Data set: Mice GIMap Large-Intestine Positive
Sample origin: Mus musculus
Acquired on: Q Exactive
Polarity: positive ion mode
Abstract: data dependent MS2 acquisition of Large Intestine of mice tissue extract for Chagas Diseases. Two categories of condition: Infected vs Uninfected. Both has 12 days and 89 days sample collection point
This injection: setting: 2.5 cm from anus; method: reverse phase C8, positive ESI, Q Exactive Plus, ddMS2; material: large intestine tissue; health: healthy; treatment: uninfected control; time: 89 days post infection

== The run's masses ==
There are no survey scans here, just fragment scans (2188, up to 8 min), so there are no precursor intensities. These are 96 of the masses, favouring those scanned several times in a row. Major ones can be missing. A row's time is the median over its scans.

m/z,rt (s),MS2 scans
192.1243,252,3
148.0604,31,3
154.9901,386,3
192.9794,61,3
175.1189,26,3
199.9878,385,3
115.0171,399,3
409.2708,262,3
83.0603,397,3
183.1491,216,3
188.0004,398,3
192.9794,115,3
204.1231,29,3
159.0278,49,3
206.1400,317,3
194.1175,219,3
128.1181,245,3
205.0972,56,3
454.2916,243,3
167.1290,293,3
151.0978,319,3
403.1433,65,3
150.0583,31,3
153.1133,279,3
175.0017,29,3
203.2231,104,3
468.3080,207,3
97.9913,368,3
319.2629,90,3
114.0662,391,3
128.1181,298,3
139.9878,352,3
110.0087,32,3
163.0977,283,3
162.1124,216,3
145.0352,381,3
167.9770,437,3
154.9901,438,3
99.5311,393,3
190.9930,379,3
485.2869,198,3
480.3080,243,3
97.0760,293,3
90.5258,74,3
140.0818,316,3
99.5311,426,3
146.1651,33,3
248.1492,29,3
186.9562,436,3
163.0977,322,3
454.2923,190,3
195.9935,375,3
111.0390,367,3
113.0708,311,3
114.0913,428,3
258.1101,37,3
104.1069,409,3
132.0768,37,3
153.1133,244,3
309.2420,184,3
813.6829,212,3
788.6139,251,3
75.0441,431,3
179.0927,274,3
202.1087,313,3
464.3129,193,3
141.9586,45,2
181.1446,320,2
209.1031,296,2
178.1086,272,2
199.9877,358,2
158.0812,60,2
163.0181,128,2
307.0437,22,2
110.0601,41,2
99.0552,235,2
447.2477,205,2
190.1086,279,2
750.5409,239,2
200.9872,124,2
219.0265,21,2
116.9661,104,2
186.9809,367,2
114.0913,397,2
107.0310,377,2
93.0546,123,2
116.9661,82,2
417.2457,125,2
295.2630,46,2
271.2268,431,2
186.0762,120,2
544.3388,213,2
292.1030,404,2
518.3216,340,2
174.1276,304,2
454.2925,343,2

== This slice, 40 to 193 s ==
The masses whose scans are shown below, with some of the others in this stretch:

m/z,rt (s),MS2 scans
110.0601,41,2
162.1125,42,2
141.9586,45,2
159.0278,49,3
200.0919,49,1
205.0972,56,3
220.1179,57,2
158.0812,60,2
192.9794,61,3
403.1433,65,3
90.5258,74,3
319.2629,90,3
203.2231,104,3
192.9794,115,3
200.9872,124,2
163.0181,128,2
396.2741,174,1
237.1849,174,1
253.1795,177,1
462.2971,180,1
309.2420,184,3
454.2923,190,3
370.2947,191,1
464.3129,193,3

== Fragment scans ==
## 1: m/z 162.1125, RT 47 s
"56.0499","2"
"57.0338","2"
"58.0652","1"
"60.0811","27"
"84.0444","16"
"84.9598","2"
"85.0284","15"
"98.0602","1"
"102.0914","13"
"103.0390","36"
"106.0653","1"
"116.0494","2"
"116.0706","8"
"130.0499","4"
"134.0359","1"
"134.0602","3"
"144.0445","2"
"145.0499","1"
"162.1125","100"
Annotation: Composition C7H16NO3+; not identified further. Estimated probability 1.00. Class: Organonitrogen compounds.
Peak assignments:
- 56.0499 = C3H6N+
- 57.0338 = C3H5O+
- 60.0811 = C3H10N+
- 84.0444 = C4H6NO+
- 85.0284 = C4H5O2+
- 102.0914 = C5H12NO+ (C2H4O2 lost)
- 103.0390 = C4H7O3+ (C3H9N lost)
- 116.0706 = C5H10NO2+ (C2H6O lost)
- 162.1125 = C7H16NO3+ precursor

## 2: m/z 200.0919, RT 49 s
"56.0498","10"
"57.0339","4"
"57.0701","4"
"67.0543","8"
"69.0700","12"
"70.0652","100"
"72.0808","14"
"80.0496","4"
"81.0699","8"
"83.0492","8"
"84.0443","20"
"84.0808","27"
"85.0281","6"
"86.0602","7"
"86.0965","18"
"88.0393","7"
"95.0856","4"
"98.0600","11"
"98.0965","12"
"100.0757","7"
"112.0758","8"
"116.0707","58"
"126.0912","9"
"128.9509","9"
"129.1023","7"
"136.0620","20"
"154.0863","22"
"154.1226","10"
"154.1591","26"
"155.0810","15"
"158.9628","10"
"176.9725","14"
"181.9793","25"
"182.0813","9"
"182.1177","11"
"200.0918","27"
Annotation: Composition C9H14NO4+; not identified further. Estimated probability 0.99. Class: Carboxylic acids and derivatives.
Peak assignments:
- 56.0498 = C3H6N+
- 57.0339 = C3H5O+
- 57.0701 = C4H9+
- 67.0543 = C5H7+
- 69.0700 = C5H9+
- 70.0652 = C4H8N+
- 72.0808 = C4H10N+
- 80.0496 = C5H6N+
- 81.0699 = C6H9+
- 83.0492 = C5H7O+
- 84.0443 = C4H6NO+
- 84.0808 = C5H10N+
- 85.0281 = C4H5O2+
- 86.0602 = C4H8NO+
- 86.0965 = C5H12N+
- 88.0393 = C3H6NO2+
- 95.0856 = C7H11+
- 98.0600 = C5H8NO+
- 98.0965 = C6H12N+
- 100.0757 = C5H10NO+
- 112.0758 = C6H10NO+ (C3H4O3 lost)
- 116.0707 = C5H10NO2+ (C4H4O2 lost)
- 126.0912 = C7H12NO+ (C2H2O3 lost)
- 154.0863 = C8H12NO2+ (CH2O2 lost)
- 182.0813 = C9H12NO3+ (H2O lost)
- 200.0918 = C9H14NO4+ precursor
Ranked candidates for C9H13NO4 [M+H]+:
- 1-(2-oxobutanoyl)pyrrolidine-2-carboxylic acid, CCC(=O)C(=O)N1CCCC1C(=O)O (0.26)
- 1-(4-oxobutanoyl)pyrrolidine-2-carboxylic acid, O=CCCC(=O)N1CCCC1C(=O)O (0.04)
- none of these (0.70)

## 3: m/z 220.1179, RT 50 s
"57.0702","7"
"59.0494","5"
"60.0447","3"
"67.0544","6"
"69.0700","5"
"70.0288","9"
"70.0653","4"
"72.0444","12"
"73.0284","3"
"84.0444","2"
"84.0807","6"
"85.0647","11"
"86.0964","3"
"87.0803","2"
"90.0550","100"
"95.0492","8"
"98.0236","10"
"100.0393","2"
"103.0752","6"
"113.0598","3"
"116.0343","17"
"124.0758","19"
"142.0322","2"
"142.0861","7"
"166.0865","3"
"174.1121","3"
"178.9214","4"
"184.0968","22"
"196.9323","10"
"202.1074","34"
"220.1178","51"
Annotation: [M+H]+ of pantothenic acid (C9H17NO5); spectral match. CC(C)(CO)C(O)C(=O)NCCC(=O)O. Class: Organic oxygen compounds / Organooxygen compounds.
Peak assignments:
- 57.0702 = C4H9+
- 59.0494 = C3H7O+
- 67.0544 = C5H7+
- 69.0700 = C5H9+
- 70.0288 = C3H4NO+
- 72.0444 = C3H6NO+
- 73.0284 = C3H5O2+
- 85.0647 = C5H9O+
- 86.0964 = C5H12N+
- 87.0803 = C5H11O+
- 90.0550 = C3H8NO2+
- 95.0492 = C6H7O+
- 98.0236 = C4H4NO2+
- 100.0393 = C4H6NO2+
- 103.0752 = C5H11O2+
- 113.0598 = C6H9O2+
- 116.0343 = C4H6NO3+
- 124.0758 = C7H10NO+
- 142.0861 = C7H12NO2+ (C2H6O3 lost)
- 166.0865 = C9H12NO2+ (3 H2O lost)
- 174.1121 = C8H16NO3+ (CH2O2 lost)
- 184.0968 = C9H14NO3+ (2 H2O lost)
- 202.1074 = C9H16NO4+ (H2O lost)
- 220.1178 = C9H18NO5+ precursor

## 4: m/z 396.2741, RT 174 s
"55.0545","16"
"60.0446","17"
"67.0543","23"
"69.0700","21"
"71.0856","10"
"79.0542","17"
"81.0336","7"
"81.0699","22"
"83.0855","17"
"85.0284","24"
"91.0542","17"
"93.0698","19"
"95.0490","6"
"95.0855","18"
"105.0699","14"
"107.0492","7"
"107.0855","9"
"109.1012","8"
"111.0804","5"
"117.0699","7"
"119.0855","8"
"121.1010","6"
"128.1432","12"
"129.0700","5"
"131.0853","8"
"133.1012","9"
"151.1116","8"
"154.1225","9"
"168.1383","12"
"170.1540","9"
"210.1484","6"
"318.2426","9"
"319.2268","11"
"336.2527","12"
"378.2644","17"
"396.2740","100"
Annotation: acylcarnitine; CAR 15:3;O; C22H37NO5; [M+H]+.
Peak assignments:
- 55.0545 = C4H7+
- 60.0446 = C2H6NO+
- 67.0543 = C5H7+
- 69.0700 = C5H9+
- 71.0856 = C5H11+
- 79.0542 = C6H7+
- 81.0336 = C5H5O+
- 81.0699 = C6H9+
- 83.0855 = C6H11+
- 85.0284 = C4H5O2+
- 91.0542 = C7H7+
- 93.0698 = C7H9+
- 95.0490 = C6H7O+
- 95.0855 = C7H11+
- 105.0699 = C8H9+
- 107.0492 = C7H7O+
- 107.0855 = C8H11+
- 109.1012 = C8H13+
- 111.0804 = C7H11O+
- 117.0699 = C9H9+
- 119.0855 = C9H11+
- 121.1010 = C9H13+
- 128.1432 = C8H18N+
- 129.0700 = C10H9+
- 131.0853 = C10H11+
- 133.1012 = C10H13+
- 151.1116 = C10H15O+
- 154.1225 = C9H16NO+
- 168.1383 = C10H18NO+
- 170.1540 = C10H20NO+
- 210.1484 = C12H20NO2+
- 318.2426 = C20H32NO2+ (C2H6O3 lost)
- 319.2268 = C20H31O3+ (C2H7NO2 lost)
- 336.2527 = C20H34NO3+ (C2H4O2 lost)
- 378.2644 = C22H36NO4+ (H2O lost)
- 396.2740 = C22H38NO5+ precursor

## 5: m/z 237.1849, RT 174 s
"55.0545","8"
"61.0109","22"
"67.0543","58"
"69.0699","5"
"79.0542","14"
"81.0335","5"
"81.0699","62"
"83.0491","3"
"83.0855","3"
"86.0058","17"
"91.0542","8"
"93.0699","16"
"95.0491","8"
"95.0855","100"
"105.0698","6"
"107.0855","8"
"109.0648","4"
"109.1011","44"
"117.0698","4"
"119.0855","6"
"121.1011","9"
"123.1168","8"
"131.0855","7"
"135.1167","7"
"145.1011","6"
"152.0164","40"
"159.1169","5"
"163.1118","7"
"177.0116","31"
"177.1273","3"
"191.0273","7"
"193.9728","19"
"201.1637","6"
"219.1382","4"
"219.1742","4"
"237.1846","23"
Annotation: Composition C15H25O2+; not identified further. Estimated probability 1.00.
Peak assignments:
- 55.0545 = C4H7+
- 67.0543 = C5H7+
- 69.0699 = C5H9+
- 79.0542 = C6H7+
- 81.0335 = C5H5O+
- 81.0699 = C6H9+
- 91.0542 = C7H7+
- 93.0699 = C7H9+
- 95.0491 = C6H7O+
- 95.0855 = C7H11+
- 105.0698 = C8H9+
- 107.0855 = C8H11+
- 109.0648 = C7H9O+
- 109.1011 = C8H13+
- 117.0698 = C9H9+
- 119.0855 = C9H11+
- 121.1011 = C9H13+
- 123.1168 = C9H15+
- 135.1167 = C10H15+
- 159.1169 = C12H15+
- 163.1118 = C11H15O+ (C4H10O lost)
- 201.1637 = C15H21+ (2 H2O lost)
- 219.1742 = C15H23O+ (H2O lost)
- 237.1846 = C15H25O2+ precursor

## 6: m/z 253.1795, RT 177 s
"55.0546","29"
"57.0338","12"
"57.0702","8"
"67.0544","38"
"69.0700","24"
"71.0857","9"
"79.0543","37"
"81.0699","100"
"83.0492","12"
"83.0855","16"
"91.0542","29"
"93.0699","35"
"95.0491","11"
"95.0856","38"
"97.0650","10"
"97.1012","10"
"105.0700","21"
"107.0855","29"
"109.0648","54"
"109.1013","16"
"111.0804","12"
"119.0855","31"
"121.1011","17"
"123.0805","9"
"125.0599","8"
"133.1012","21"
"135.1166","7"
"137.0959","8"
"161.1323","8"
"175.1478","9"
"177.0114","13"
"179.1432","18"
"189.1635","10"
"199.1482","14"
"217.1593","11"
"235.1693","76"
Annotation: Composition C15H25O3+; not identified further. Estimated probability 1.00.
Peak assignments:
- 55.0546 = C4H7+
- 57.0338 = C3H5O+
- 57.0702 = C4H9+
- 67.0544 = C5H7+
- 69.0700 = C5H9+
- 71.0857 = C5H11+
- 79.0543 = C6H7+
- 81.0699 = C6H9+
- 83.0492 = C5H7O+
- 83.0855 = C6H11+
- 91.0542 = C7H7+
- 93.0699 = C7H9+
- 95.0491 = C6H7O+
- 95.0856 = C7H11+
- 97.0650 = C6H9O+
- 97.1012 = C7H13+
- 105.0700 = C8H9+
- 107.0855 = C8H11+
- 109.0648 = C7H9O+
- 109.1013 = C8H13+
- 111.0804 = C7H11O+
- 119.0855 = C9H11+
- 121.1011 = C9H13+
- 123.0805 = C8H11O+
- 125.0599 = C7H9O2+
- 133.1012 = C10H13+
- 135.1166 = C10H15+
- 137.0959 = C9H13O+
- 161.1323 = C12H17+ (C3H8O3 lost)
- 175.1478 = C13H19+ (C2H6O3 lost)
- 179.1432 = C12H19O+ (C3H6O2 lost)
- 189.1635 = C14H21+ (CH2O2 + H2O lost)
- 199.1482 = C15H19+ (3 H2O lost)
- 217.1593 = C15H21O+ (2 H2O lost)
- 235.1693 = C15H23O2+ (H2O lost)

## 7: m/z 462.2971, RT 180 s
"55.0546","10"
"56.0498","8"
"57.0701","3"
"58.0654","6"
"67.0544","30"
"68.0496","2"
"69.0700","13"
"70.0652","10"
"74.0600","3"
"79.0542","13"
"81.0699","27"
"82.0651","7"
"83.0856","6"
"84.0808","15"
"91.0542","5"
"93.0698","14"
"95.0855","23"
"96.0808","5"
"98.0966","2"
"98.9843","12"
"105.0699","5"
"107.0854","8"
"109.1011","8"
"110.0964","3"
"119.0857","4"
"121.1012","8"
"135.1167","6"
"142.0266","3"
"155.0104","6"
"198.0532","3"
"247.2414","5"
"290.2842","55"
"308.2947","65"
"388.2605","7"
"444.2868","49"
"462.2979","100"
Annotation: Composition C23H45NO6P+; not identified further. Estimated probability 0.96. Class: Glycerophospholipids.
Peak assignments:
- 55.0546 = C4H7+
- 56.0498 = C3H6N+
- 57.0701 = C4H9+
- 58.0654 = C3H8N+
- 67.0544 = C5H7+
- 69.0700 = C5H9+
- 70.0652 = C4H8N+
- 74.0600 = C3H8NO+
- 79.0542 = C6H7+
- 81.0699 = C6H9+
- 82.0651 = C5H8N+
- 83.0856 = C6H11+
- 84.0808 = C5H10N+
- 91.0542 = C7H7+
- 93.0698 = C7H9+
- 95.0855 = C7H11+
- 96.0808 = C6H10N+
- 98.9843 = H4O4P+
- 105.0699 = C8H9+
- 107.0854 = C8H11+
- 109.1011 = C8H13+
- 110.0964 = C7H12N+
- 119.0857 = C9H11+
- 121.1012 = C9H13+
- 135.1167 = C10H15+
- 142.0266 = C2H9NO4P+
- 155.0104 = C3H8O5P+
- 198.0532 = C5H13NO5P+
- 247.2414 = C18H31+
- 290.2842 = C20H36N+
- 308.2947 = C20H38NO+
- 388.2605 = C20H39NO4P+ (C3H6O2 lost)
- 444.2868 = C23H43NO5P+ (H2O lost)
- 462.2979 = C23H45NO6P+ precursor

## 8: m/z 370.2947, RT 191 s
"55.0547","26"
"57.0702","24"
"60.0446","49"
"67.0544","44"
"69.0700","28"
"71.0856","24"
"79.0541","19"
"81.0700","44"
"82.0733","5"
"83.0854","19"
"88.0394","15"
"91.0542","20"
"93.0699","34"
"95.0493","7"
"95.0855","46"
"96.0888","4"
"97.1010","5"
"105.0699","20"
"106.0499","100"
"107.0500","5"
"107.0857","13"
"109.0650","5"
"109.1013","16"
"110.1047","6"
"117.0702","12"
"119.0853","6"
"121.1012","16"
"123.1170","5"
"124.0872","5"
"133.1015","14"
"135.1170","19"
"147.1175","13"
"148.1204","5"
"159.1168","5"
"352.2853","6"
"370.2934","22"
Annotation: Composition C21H40NO4+; not identified further. Estimated probability 1.00. Class: Carboxylic acids and derivatives.
Peak assignments:
- 55.0547 = C4H7+
- 57.0702 = C4H9+
- 60.0446 = C2H6NO+
- 67.0544 = C5H7+
- 69.0700 = C5H9+
- 71.0856 = C5H11+
- 79.0541 = C6H7+
- 81.0700 = C6H9+
- 83.0854 = C6H11+
- 88.0394 = C3H6NO2+
- 91.0542 = C7H7+
- 93.0699 = C7H9+
- 95.0493 = C6H7O+
- 95.0855 = C7H11+
- 97.1010 = C7H13+
- 105.0699 = C8H9+
- 106.0499 = C3H8NO3+
- 107.0500 = C7H7O+
- 107.0857 = C8H11+
- 109.0650 = C7H9O+
- 109.1013 = C8H13+
- 117.0702 = C9H9+
- 119.0853 = C9H11+
- 121.1012 = C9H13+
- 123.1170 = C9H15+
- 133.1015 = C10H13+
- 135.1170 = C10H15+
- 147.1175 = C11H15+
- 159.1168 = C12H15+
- 352.2853 = C21H38NO3+ (H2O lost)
- 370.2934 = C21H40NO4+ precursor

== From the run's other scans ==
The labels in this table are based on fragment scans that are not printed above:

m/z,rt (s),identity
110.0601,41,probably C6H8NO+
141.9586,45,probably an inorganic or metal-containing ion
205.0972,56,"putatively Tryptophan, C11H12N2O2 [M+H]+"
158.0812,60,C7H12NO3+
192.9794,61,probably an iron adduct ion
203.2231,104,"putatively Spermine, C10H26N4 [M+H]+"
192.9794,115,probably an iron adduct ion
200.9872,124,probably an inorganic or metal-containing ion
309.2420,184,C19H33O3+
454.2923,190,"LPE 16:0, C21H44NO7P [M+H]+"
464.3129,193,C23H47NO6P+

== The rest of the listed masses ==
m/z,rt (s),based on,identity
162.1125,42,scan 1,C7H16NO3+
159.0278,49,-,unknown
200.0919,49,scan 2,C9H14NO4+
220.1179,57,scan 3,"putatively pantothenic acid, C9H17NO5 [M+H]+"
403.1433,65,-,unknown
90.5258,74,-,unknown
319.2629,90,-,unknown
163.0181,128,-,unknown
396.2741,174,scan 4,"CAR 15:3;O, C22H37NO5 [M+H]+"
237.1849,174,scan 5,C15H25O2+
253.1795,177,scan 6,C15H25O3+
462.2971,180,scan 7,C23H45NO6P+
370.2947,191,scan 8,C21H40NO4+